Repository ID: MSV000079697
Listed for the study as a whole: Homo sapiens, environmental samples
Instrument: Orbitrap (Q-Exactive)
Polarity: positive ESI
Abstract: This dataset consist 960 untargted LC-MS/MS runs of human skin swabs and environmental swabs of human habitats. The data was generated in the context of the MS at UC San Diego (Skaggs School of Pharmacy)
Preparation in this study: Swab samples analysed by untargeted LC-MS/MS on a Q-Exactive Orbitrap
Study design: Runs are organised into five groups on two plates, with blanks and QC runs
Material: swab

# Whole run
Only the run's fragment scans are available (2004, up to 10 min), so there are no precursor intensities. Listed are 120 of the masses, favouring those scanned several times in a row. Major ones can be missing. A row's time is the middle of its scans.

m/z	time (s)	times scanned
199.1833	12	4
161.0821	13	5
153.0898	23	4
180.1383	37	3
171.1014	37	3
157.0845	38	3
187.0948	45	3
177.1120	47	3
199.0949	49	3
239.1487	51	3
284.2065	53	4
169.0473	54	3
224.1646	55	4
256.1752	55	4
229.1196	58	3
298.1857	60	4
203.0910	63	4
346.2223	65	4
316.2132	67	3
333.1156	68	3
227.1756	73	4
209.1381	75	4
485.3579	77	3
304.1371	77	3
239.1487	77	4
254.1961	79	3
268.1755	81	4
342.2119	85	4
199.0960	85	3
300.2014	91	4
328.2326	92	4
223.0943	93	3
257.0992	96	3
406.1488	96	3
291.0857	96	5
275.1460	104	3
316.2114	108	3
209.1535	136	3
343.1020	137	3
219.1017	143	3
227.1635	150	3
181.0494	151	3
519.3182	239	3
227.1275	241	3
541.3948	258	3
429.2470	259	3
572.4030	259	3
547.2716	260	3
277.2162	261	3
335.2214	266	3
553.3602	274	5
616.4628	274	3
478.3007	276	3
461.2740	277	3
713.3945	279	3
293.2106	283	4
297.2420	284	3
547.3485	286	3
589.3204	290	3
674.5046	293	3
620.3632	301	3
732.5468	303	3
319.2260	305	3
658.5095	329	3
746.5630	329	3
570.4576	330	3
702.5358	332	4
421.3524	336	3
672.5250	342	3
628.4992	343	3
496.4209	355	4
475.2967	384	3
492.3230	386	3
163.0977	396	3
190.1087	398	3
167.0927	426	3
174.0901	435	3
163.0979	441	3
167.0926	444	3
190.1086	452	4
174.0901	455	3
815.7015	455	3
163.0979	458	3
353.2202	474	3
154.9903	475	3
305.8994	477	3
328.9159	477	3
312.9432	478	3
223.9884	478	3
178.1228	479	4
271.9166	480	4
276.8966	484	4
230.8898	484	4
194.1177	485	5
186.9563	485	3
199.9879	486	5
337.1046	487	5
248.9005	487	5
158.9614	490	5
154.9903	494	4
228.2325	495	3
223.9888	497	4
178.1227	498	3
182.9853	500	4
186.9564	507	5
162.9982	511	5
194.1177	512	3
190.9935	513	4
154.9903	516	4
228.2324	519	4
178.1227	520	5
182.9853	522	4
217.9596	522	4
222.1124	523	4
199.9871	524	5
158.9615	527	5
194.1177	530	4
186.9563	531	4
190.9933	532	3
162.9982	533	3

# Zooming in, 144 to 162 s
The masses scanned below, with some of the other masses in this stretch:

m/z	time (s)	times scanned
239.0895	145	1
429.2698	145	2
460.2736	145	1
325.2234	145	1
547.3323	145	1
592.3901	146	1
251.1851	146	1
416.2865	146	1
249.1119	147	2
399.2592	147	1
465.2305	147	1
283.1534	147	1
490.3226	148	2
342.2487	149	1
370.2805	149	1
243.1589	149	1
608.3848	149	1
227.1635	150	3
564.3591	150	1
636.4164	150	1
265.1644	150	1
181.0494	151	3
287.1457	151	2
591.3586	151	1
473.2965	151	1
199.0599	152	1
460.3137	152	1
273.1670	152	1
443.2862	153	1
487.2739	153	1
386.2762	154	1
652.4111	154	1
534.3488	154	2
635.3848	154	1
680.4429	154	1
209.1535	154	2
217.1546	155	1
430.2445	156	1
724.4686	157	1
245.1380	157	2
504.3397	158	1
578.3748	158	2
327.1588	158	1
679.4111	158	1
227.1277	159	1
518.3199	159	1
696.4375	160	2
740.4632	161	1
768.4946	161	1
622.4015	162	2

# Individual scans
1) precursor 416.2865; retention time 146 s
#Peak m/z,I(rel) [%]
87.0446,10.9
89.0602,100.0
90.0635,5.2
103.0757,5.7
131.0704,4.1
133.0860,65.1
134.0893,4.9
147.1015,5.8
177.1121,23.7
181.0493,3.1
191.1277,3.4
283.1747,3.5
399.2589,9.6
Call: C18H42NO9+; most likely C18H38O9 as [M+NH4]+. No structure assigned. (p = 0.80). Likely class: Organooxygen compounds.
Structure candidates for C18H38O9 [M+NH4]+, most likely first: 3,6,9,12,15,18,21,24-octaoxahexacosan-1-ol, CCOCCOCCOCCOCCOCCOCCOCCOCCO, p=41%; something else, p=59%
Assigned peaks: m/z 399.2589 C18H39O9+; m/z 147.1015 C7H15O3+; m/z 131.0704 C6H11O3+; m/z 103.0757 C5H11O2+; m/z 89.0602 C4H9O2+; m/z 87.0446 C4H7O2+

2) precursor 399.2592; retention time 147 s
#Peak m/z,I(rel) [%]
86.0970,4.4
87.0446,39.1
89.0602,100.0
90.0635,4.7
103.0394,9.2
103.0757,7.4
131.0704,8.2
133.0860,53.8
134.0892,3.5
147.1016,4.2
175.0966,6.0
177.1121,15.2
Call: Appears at about the same time as scan 1, and together they fit one molecule, C18H38O9, as [M+NH4]+ there and [M+H]+ here. The ion is then C18H39O9+.
Assigned peaks: m/z 175.0966 C8H15O4+; m/z 147.1016 C7H15O3+; m/z 131.0704 C6H11O3+; m/z 103.0757 C5H11O2+; m/z 103.0394 C4H7O3+; m/z 89.0602 C4H9O2+; m/z 87.0446 C4H7O2+

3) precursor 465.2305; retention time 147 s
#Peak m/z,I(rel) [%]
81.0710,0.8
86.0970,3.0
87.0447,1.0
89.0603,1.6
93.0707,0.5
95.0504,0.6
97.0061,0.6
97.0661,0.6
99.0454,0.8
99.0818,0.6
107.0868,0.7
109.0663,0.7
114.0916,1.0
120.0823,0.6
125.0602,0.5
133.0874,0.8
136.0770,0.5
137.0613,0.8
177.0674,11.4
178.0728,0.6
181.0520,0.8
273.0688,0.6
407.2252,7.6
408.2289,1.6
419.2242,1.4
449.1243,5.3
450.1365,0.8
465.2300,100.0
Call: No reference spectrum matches. No confident formula. Mass differences fit CH2O2 to 419.2242. By mass alone: 114.0916 C6H12NO+, 89.0603 C4H9O2+, 87.0447 C4H7O2+, 86.0970 C5H12N+. Often a marker: 86.0970 (leucine or isoleucine immonium); isomers are possible.

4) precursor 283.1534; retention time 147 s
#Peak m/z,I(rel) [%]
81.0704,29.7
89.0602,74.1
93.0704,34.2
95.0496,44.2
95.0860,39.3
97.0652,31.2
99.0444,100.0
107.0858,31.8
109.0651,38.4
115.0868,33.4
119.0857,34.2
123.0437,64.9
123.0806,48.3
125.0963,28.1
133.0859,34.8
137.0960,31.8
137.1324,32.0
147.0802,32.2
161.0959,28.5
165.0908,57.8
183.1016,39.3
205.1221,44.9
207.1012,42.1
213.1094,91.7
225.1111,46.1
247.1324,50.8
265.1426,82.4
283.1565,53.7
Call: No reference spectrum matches. No confident formula. Mass differences fit H2O to 265.1426, 2 H2O to 247.1324, C6H10O4 to 137.0960. By mass alone: 137.1324 C10H17+, 125.0963 C8H13O+, 119.0857 C9H11+, 115.0868 C5H11N2O+, 109.0651 C7H9O+, 107.0858 C8H11+, 99.0444 C5H7O2+, 97.0652 C6H9O+, 95.0860 C7H11+, 95.0496 C6H7O+, 93.0704 C7H9+, 89.0602 C4H9O2+, 81.0704 C6H9+. Often a marker: 89.0602 (polyethylene glycol unit); isomers are possible.

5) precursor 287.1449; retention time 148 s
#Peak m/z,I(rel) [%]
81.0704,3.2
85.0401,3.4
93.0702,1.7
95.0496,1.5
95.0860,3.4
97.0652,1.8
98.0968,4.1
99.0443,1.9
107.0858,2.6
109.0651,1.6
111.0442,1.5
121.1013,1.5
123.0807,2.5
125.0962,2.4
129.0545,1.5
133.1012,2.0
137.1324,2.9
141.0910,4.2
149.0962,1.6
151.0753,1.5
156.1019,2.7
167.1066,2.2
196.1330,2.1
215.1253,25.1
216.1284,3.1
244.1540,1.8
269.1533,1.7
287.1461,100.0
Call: C12H24NaO6+; most likely C12H24O6 as [M+Na]+. No structure assigned. (p = 0.73).
Assigned peaks: m/z 287.1461 precursor; m/z 215.1253 C9H20NaO4+; m/z 167.1066 C10H15O2+; m/z 151.0753 C9H11O2+; m/z 149.0962 C10H13O+; m/z 141.0910 C8H13O2+; m/z 137.1324 C10H17+; m/z 129.0545 C6H9O3+; m/z 125.0962 C8H13O+; m/z 123.0807 C8H11O+; m/z 121.1013 C9H13+; m/z 111.0442 C6H7O2+; m/z 109.0651 C7H9O+; m/z 107.0858 C8H11+; m/z 99.0443 C5H7O2+; m/z 97.0652 C6H9O+; m/z 95.0860 C7H11+; m/z 95.0496 C6H7O+; m/z 93.0702 C7H9+; m/z 81.0704 C6H9+

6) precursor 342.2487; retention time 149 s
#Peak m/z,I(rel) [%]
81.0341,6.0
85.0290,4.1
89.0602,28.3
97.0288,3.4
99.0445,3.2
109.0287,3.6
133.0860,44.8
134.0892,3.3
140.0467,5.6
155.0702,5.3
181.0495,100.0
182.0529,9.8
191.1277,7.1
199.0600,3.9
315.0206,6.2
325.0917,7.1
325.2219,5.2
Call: C15H36NO7+; most likely C15H32O7 as [M+NH4]+. No structure assigned.

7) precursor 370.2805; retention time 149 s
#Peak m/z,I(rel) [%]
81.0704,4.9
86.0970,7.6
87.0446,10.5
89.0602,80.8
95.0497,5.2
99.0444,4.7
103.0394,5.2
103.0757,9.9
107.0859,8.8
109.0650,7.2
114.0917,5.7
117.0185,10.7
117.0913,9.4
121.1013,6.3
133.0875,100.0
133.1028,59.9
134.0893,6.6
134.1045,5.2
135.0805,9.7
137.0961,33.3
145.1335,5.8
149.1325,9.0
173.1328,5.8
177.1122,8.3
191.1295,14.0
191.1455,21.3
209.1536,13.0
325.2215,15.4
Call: Tentative composition C17H40NO7+. A better scan would help confirm this.

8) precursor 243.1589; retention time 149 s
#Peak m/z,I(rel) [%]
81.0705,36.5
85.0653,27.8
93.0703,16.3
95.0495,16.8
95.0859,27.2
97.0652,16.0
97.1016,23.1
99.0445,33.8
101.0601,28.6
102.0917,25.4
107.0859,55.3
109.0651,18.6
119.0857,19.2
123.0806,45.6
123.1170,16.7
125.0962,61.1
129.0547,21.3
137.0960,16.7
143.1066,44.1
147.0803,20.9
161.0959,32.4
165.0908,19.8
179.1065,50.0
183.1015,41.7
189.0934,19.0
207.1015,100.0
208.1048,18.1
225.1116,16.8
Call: C13H23O4+; most likely C13H22O4 as [M+H]+. No structure assigned. (p = 0.89).
Assigned peaks: m/z 183.1015 C10H15O3+; m/z 179.1065 C11H15O2+; m/z 165.0908 C10H13O2+; m/z 161.0959 C11H13O+; m/z 147.0803 C10H11O+; m/z 143.1066 C8H15O2+; m/z 137.0960 C9H13O+; m/z 129.0547 C6H9O3+; m/z 125.0962 C8H13O+; m/z 123.1170 C9H15+; m/z 123.0806 C8H11O+; m/z 119.0857 C9H11+; m/z 109.0651 C7H9O+; m/z 107.0859 C8H11+; m/z 101.0601 C5H9O2+; m/z 99.0445 C5H7O2+; m/z 97.1016 C7H13+; m/z 97.0652 C6H9O+; m/z 95.0859 C7H11+; m/z 95.0495 C6H7O+; m/z 93.0703 C7H9+; m/z 85.0653 C5H9O+; m/z 81.0705 C6H9+

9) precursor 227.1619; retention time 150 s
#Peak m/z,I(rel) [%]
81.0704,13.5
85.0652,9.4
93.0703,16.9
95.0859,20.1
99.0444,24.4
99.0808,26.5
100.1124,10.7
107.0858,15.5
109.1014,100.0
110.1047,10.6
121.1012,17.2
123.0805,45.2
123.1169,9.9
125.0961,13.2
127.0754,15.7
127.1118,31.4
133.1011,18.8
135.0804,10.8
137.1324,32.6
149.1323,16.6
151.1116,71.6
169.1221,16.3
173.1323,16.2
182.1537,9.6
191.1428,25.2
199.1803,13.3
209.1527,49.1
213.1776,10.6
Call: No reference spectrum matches. No confident formula. Mass differences fit H2O to 209.1527.

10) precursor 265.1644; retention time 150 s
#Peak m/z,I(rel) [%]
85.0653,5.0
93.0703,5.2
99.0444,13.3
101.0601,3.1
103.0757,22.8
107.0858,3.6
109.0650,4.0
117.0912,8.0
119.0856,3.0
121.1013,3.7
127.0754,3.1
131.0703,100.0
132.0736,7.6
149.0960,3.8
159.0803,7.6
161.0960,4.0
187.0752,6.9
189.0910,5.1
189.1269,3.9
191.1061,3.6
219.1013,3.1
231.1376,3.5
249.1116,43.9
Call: Comes out with scan 5, and together they fit one molecule, C12H24O6, as [M+Na]+ there and [M+H]+ here. So this ion is probably C12H25O6+.
Structure candidates for C12H24O6 [M+H]+, most likely first: CC(O)COC(C)COC(C)COC(C)C(=O)O (in silico), p=9%; 2-[2-(2-hydroxypropoxy)propoxy]propyl 2-hydroxypropanoate, CC(O)COC(C)COC(C)COC(=O)C(C)O, p=7%; 18-Crown-6, C1COCCOCCOCCOCCOCCO1, p=3%; something else, p=81%
Assigned peaks: m/z 161.0960 C11H13O+; m/z 131.0703 C6H11O3+; m/z 117.0912 C6H13O2+; m/z 109.0650 C7H9O+; m/z 103.0757 C5H11O2+; m/z 99.0444 C5H7O2+; m/z 93.0703 C7H9+; m/z 85.0653 C5H9O+

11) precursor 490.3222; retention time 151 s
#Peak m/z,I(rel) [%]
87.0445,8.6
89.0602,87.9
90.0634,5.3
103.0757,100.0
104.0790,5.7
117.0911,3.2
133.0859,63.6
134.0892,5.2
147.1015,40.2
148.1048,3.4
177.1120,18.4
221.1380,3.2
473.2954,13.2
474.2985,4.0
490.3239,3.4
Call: Likely COCCOCCOCCOCCOCCOCCOCCOCCOCCOCCO (C21H44O11, [M+NH4]+). (p = 0.75). Likely class: Organooxygen compounds.
Structure candidates for C21H44O11 [M+NH4]+, most likely first: COCCOCCOCCOCCOCCOCCOCCOCCOCCOCCO, p=75%; something else, p=25%
Assigned peaks: m/z 490.3239 precursor; m/z 473.2954 C21H45O11+; m/z 147.1015 C7H15O3+ (piece *CCOCCOCCOC); m/z 103.0757 C5H11O2+ (piece *CCOCCOC); m/z 89.0602 C4H9O2+; m/z 87.0445 C4H7O2+

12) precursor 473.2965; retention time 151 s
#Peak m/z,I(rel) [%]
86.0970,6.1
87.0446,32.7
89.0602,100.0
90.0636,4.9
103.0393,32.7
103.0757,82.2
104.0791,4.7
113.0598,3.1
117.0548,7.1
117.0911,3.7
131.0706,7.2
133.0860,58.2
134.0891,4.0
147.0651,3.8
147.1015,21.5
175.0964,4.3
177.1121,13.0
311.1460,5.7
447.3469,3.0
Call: Elutes with scan 11, and together they fit one molecule, C21H44O11, as [M+NH4]+ there and [M+H]+ here. [M+H]+ of C21H44O11; best candidate, uncertain: COCCOCCOCCOCCOCCOCCOCCOCCOCCOCCO. (p = 0.59). Likely class: Organooxygen compounds.
Structure candidates for C21H44O11 [M+H]+, most likely first: COCCOCCOCCOCCOCCOCCOCCOCCOCCOCCO, p=59%; something else, p=41%
Assigned peaks: m/z 175.0964 C8H15O4+; m/z 147.1015 C7H15O3+; m/z 131.0706 C6H11O3+; m/z 117.0548 C5H9O3+; m/z 103.0757 C5H11O2+; m/z 103.0393 C4H7O3+; m/z 89.0602 C4H9O2+; m/z 87.0446 C4H7O2+

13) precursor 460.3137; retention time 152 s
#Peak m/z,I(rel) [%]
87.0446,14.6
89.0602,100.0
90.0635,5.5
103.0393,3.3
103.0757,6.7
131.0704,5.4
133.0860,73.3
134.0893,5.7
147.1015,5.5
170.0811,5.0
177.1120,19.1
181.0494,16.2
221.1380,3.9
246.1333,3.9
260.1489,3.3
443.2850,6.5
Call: C20H46NO10+; most likely C20H42O10 as [M+NH4]+. No structure assigned. (p = 0.97). Likely class: Organooxygen compounds.
Structure candidates for C20H42O10 [M+NH4]+, most likely first: CC(O)COC(C)COCCOCCOCCOCCOCCOCCOCCO (in silico), p=9%; CC(CO)OCC(C)OCCOCCOCCOCCOCCOCCOCCO (in silico), p=6%; something else, p=85%
Assigned peaks: m/z 443.2850 C20H43O10+; m/z 181.0494 C9H9O4+; m/z 170.0811 C8H12NO3+; m/z 147.1015 C7H15O3+; m/z 131.0704 C6H11O3+; m/z 103.0757 C5H11O2+; m/z 89.0602 C4H9O2+; m/z 87.0446 C4H7O2+

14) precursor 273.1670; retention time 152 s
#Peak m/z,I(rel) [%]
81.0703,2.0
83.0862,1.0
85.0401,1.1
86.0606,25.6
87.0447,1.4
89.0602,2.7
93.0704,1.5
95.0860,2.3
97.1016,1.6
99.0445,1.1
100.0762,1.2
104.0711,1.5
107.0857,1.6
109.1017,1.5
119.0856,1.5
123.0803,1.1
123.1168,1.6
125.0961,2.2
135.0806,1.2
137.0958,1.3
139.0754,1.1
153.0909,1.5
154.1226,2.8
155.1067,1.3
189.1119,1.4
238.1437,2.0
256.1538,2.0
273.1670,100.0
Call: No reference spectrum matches. No confident formula. By mass alone: 123.1168 C9H15+, 119.0856 C9H11+, 109.1017 C8H13+, 107.0857 C8H11+, 97.1016 C7H13+, 95.0860 C7H11+, 93.0704 C7H9+, 89.0602 C4H9O2+, 81.0703 C6H9+.

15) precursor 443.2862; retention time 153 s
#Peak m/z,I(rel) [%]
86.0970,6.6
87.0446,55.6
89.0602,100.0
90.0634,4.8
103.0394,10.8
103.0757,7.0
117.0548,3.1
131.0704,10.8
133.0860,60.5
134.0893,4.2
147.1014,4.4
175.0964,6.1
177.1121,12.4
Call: Elutes with scan 13, and together they fit one molecule, C20H42O10, as [M+NH4]+ there and [M+H]+ here. So this ion is probably C20H43O10+.
Assigned peaks: m/z 175.0964 C8H15O4+; m/z 147.1014 C7H15O3+; m/z 131.0704 C6H11O3+; m/z 103.0757 C5H11O2+; m/z 103.0394 C4H7O3+; m/z 89.0602 C4H9O2+; m/z 87.0446 C4H7O2+

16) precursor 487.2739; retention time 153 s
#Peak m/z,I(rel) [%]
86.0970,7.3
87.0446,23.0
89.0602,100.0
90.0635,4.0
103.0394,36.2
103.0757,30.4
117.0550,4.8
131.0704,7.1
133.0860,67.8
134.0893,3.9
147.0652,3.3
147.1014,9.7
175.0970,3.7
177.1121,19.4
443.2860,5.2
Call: C21H43O12+; most likely C21H42O12 as [M+H]+. No structure assigned. (p = 0.92). Likely class: Carboxylic acids and derivatives.
Structure candidates for C21H42O12 [M+H]+, most likely first: O=C(O)CCOCCOCCOCCOCCOCCOCCOCCOCCOCCO, p=20%; COC(=O)COCCOCCOCCOCCOCCOCCOCCOCCOCCO, p=9%; O=COCCOCCOCCOCCOCCOCCOCCOCCOCCOCCO (in silico), p=6%; something else, p=65%
Assigned peaks: m/z 443.2860 C20H43O10+; m/z 147.1014 C7H15O3+; m/z 131.0704 C6H11O3+; m/z 117.0550 C5H9O3+; m/z 103.0757 C5H11O2+; m/z 103.0394 C4H7O3+; m/z 89.0602 C4H9O2+; m/z 87.0446 C4H7O2+

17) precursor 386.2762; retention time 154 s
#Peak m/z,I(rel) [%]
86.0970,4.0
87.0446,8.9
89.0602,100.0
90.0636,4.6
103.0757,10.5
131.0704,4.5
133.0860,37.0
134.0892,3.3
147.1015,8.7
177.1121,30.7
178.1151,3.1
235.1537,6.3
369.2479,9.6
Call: C17H40NO8+; most likely C17H36O8 as [M+NH4]+. No structure assigned. (p = 0.97). Likely class: Organooxygen compounds.
Structure candidates for C17H36O8 [M+NH4]+, most likely first: CC(O)COC(C)COC(C)COCCOCCOCCOCCO (in silico), p=7%; CC(CO)OCC(C)OCC(C)OCCOCCOCCOCCO (in silico), p=6%; something else, p=87%
Assigned peaks: m/z 369.2479 C17H37O8+; m/z 147.1015 C7H15O3+; m/z 131.0704 C6H11O3+; m/z 103.0757 C5H11O2+; m/z 89.0602 C4H9O2+; m/z 87.0446 C4H7O2+

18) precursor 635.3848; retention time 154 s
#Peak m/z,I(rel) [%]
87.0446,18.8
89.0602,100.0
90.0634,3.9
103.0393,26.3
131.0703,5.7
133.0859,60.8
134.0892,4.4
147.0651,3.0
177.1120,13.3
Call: Likely HO-PEG14-OH, OCCOCCOCCOCCOCCOCCOCCOCCOCCOCCOCCOCCOCCOCCO (C28H58O15, [M+H]+). (p = 0.82). Likely class: Organooxygen compounds.
Structure candidates for C28H58O15 [M+H]+, most likely first: HO-PEG14-OH, OCCOCCOCCOCCOCCOCCOCCOCCOCCOCCOCCOCCOCCOCCO, p=82%; something else, p=18%
Assigned peaks: m/z 131.0703 C6H11O3+; m/z 103.0393 C4H7O3+; m/z 89.0602 C4H9O2+ (piece *CCOCCO); m/z 87.0446 C4H7O2+

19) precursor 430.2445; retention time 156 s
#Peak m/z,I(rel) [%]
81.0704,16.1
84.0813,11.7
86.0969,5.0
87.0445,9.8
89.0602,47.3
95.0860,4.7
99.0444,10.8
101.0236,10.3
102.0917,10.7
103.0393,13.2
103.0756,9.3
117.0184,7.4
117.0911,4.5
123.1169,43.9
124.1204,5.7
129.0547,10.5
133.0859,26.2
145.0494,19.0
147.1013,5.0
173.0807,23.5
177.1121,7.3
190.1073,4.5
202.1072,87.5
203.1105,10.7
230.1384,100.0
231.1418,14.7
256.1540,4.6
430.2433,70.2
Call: C21H36NO8+; most likely C21H35NO8 as [M+H]+. No structure assigned. (p = 0.89).
Structure candidates for C21H35NO8 [M+H]+, most likely first: CCOC(=O)CCC(=O)OCCN1C(C)(C)CC(OC(=O)CCC(=O)O)CC1(C)C (in silico), p=20%; something else, p=80%
Assigned peaks: m/z 430.2433 precursor; m/z 256.1540 C13H22NO4+; m/z 230.1384 C11H20NO4+; m/z 202.1072 C9H16NO4+; m/z 190.1073 C8H16NO4+; m/z 173.0807 C8H13O4+; m/z 147.1013 C7H15O3+; m/z 145.0494 C6H9O4+; m/z 129.0547 C6H9O3+; m/z 123.1169 C9H15+; m/z 117.0911 C6H13O2+; m/z 117.0184 C4H5O4+; m/z 103.0756 C5H11O2+; m/z 103.0393 C4H7O3+; m/z 102.0917 C5H12NO+; m/z 101.0236 C4H5O3+; m/z 99.0444 C5H7O2+; m/z 95.0860 C7H11+; m/z 89.0602 C4H9O2+; m/z 87.0445 C4H7O2+; m/z 86.0969 C5H12N+; m/z 84.0813 C5H10N+; m/z 81.0704 C6H9+

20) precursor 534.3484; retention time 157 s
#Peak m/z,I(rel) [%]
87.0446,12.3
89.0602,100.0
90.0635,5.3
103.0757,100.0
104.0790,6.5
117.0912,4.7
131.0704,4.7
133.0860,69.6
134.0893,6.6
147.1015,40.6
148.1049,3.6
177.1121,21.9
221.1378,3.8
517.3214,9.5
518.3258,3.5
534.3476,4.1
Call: Likely COCCOCCOCCOCCOCCOCCOCCOCCOCCOCCOCCO (C23H48O12, [M+NH4]+). (p = 0.77). Likely class: Organooxygen compounds.
Structure candidates for C23H48O12 [M+NH4]+, most likely first: COCCOCCOCCOCCOCCOCCOCCOCCOCCOCCOCCO, p=77%; something else, p=23%
Assigned peaks: m/z 534.3476 precursor; m/z 517.3214 C23H49O12+; m/z 147.1015 C7H15O3+ (piece *CCOCCOCCOC); m/z 131.0704 C6H11O3+; m/z 117.0912 C6H13O2+; m/z 103.0757 C5H11O2+ (piece *CCOCCOC); m/z 89.0602 C4H9O2+; m/z 87.0446 C4H7O2+

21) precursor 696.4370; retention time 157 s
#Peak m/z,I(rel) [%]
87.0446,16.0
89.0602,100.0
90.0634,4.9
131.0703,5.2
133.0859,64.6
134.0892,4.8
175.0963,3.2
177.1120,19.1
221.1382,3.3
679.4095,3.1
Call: Likely HO-PEG15-OH, OCCOCCOCCOCCOCCOCCOCCOCCOCCOCCOCCOCCOCCOCCOCCO (C30H62O16, [M+NH4]+). (p = 0.89). Likely class: Organooxygen compounds.
Structure candidates for C30H62O16 [M+NH4]+, most likely first: HO-PEG15-OH, OCCOCCOCCOCCOCCOCCOCCOCCOCCOCCOCCOCCOCCOCCOCCO, p=89%; something else, p=11%
Assigned peaks: m/z 131.0703 C6H11O3+; m/z 89.0602 C4H9O2+ (piece *CCOCCO); m/z 87.0446 C4H7O2+

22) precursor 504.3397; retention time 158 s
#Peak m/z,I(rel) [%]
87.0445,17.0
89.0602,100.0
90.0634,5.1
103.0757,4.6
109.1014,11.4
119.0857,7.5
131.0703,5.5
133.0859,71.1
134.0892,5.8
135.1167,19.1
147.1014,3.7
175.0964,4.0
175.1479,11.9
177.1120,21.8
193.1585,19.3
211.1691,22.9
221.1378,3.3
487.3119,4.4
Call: C22H50NO11+; most likely C22H46O11 as [M+NH4]+. No structure assigned. (p = 0.91). Likely class: Organooxygen compounds.
Structure candidates for C22H46O11 [M+NH4]+, most likely first: CCOCCOCCOCCOCCOCCOCCOCCOCCOCCOCCO, p=51%; OCCOCCOCCOCCOCCCCOCCOCCOCCOCCOCCO, p=9%; something else, p=40%
Assigned peaks: m/z 487.3119 C22H47O11+; m/z 211.1691 C13H23O2+; m/z 193.1585 C13H21O+; m/z 175.1479 C13H19+; m/z 135.1167 C10H15+; m/z 131.0703 C6H11O3+; m/z 119.0857 C9H11+; m/z 109.1014 C8H13+; m/z 103.0757 C5H11O2+; m/z 89.0602 C4H9O2+; m/z 87.0445 C4H7O2+

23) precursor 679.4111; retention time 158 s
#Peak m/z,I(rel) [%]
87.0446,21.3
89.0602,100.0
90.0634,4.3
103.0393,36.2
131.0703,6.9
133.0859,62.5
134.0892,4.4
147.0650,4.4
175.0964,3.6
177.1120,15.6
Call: Comes out with scan 21, and together they fit one molecule, C30H62O16, as [M+NH4]+ there and [M+H]+ here. Likely HO-PEG15-OH, OCCOCCOCCOCCOCCOCCOCCOCCOCCOCCOCCOCCOCCOCCOCCO (C30H62O16, [M+H]+). (p = 0.85). Likely class: Organooxygen compounds.
Structure candidates for C30H62O16 [M+H]+, most likely first: HO-PEG15-OH, OCCOCCOCCOCCOCCOCCOCCOCCOCCOCCOCCOCCOCCOCCOCCO, p=85%; something else, p=15%
Assigned peaks: m/z 147.0650 C6H11O4+; m/z 131.0703 C6H11O3+; m/z 103.0393 C4H7O3+; m/z 89.0602 C4H9O2+ (piece *CCOCCO); m/z 87.0446 C4H7O2+

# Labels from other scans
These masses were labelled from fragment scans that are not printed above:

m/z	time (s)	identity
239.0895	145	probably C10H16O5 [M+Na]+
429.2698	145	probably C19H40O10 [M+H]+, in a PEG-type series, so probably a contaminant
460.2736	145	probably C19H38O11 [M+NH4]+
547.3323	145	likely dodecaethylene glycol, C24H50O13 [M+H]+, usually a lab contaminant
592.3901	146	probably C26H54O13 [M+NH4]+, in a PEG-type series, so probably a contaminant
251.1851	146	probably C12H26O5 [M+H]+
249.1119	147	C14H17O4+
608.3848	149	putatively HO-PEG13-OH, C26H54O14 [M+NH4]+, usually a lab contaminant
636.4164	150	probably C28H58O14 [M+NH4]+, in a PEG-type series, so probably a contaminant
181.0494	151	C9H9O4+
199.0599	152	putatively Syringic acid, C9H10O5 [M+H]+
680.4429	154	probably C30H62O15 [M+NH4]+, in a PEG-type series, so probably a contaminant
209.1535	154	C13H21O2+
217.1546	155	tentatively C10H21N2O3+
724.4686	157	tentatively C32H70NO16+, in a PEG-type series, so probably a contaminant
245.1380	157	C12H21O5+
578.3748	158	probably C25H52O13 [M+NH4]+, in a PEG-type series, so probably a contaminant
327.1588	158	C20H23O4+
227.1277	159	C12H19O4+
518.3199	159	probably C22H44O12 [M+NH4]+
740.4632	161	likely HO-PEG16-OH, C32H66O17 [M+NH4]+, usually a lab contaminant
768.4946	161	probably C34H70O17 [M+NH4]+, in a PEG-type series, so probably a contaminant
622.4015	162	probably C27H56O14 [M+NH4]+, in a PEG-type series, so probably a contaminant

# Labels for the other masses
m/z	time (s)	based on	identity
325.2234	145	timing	probably [M+H]+ of the molecule that gives 342.2487 (C15H32O7)
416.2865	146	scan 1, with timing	probably [M+NH4]+ of the molecule that gives 399.2592 (C18H38O9)
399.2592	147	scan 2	probably C18H38O9 [M+H]+
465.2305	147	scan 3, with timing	probably [M+Na]+ of the molecule that gives 460.2736 (C19H38O11)
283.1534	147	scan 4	unassigned
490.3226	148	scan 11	likely COCCOCCOCCOCCOCCOCCOCCOCCOCCOCCO, C21H44O11 [M+NH4]+, usually a lab contaminant
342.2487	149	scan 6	probably C15H32O7 [M+NH4]+
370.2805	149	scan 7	tentatively C17H40NO7+
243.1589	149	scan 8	probably C13H22O4 [M+H]+
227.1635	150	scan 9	unassigned
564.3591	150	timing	probably [M+NH4]+ of the molecule that gives 547.3323 (likely dodecaethylene glycol), usually a lab contaminant
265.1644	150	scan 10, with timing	probably [M+H]+ of the molecule that gives 287.1457 (C12H24O6)
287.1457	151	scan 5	probably C12H24O6 [M+Na]+
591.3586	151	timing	probably [M+H]+ of the molecule that gives 608.3848 (putatively HO-PEG13-OH), usually a lab contaminant
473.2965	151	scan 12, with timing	probably [M+H]+ of the molecule that gives 490.3226 (likely COCCOCCOCCOCCOCCOCCOCCOCCOCCOCCO), usually a lab contaminant
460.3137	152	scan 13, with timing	probably [M+NH4]+ of the molecule that gives 443.2862 (C20H42O10)
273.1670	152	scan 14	unassigned
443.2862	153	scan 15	probably C20H42O10 [M+H]+
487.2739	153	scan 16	probably C21H42O12 [M+H]+
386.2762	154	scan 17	probably C17H36O8 [M+NH4]+
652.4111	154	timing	probably [M+NH4]+ of the molecule that gives 635.3848 (likely HO-PEG14-OH), usually a lab contaminant
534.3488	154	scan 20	likely COCCOCCOCCOCCOCCOCCOCCOCCOCCOCCOCCO, C23H48O12 [M+NH4]+, usually a lab contaminant
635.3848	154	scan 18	likely HO-PEG14-OH, C28H58O15 [M+H]+, usually a lab contaminant
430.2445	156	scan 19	probably C21H35NO8 [M+H]+
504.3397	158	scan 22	probably C22H46O11 [M+NH4]+, in a PEG-type series, so probably a contaminant
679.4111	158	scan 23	likely HO-PEG15-OH, C30H62O16 [M+H]+, usually a lab contaminant
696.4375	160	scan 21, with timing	probably [M+NH4]+ of the molecule that gives 679.4111 (likely HO-PEG15-OH), usually a lab contaminant

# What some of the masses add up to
- At 145 s, 2 masses probably come from one molecule, C19H38O11: 460.2736 [M+NH4]+ and 465.2305 [M+Na]+.
- At 145 s, 2 masses probably come from one molecule, likely dodecaethylene glycol (C24H50O13), usually a lab contaminant: 547.3323 [M+H]+ and 564.3591 [M+NH4]+.
- At 147 s, 2 masses probably come from one molecule, C18H38O9: 399.2592 [M+H]+ and 416.2865 [M+NH4]+.
- At 148 s, 2 masses probably come from one molecule, likely COCCOCCOCCOCCOCCOCCOCCOCCOCCOCCO (C21H44O11), usually a lab contaminant: 490.3226 [M+NH4]+ and 473.2965 [M+H]+.
- At 149 s, 2 masses probably come from one molecule, C15H32O7: 342.2487 [M+NH4]+ and 325.2234 [M+H]+.
- At 149 s, 2 masses probably come from one molecule, putatively HO-PEG13-OH (C26H54O14), usually a lab contaminant: 608.3848 [M+NH4]+ and 591.3586 [M+H]+.
- At 151 s, 2 masses probably come from one molecule, C12H24O6: 287.1457 [M+Na]+ and 265.1644 [M+H]+.
- At 153 s, 2 masses probably come from one molecule, C20H42O10: 443.2862 [M+H]+ and 460.3137 [M+NH4]+.
- At 154 s, 2 masses probably come from one molecule, likely HO-PEG14-OH (C28H58O15), usually a lab contaminant: 635.3848 [M+H]+ and 652.4111 [M+NH4]+.
- At 158 s, 2 masses probably come from one molecule, likely HO-PEG15-OH (C30H62O16), usually a lab contaminant: 679.4111 [M+H]+ and 696.4375 [M+NH4]+.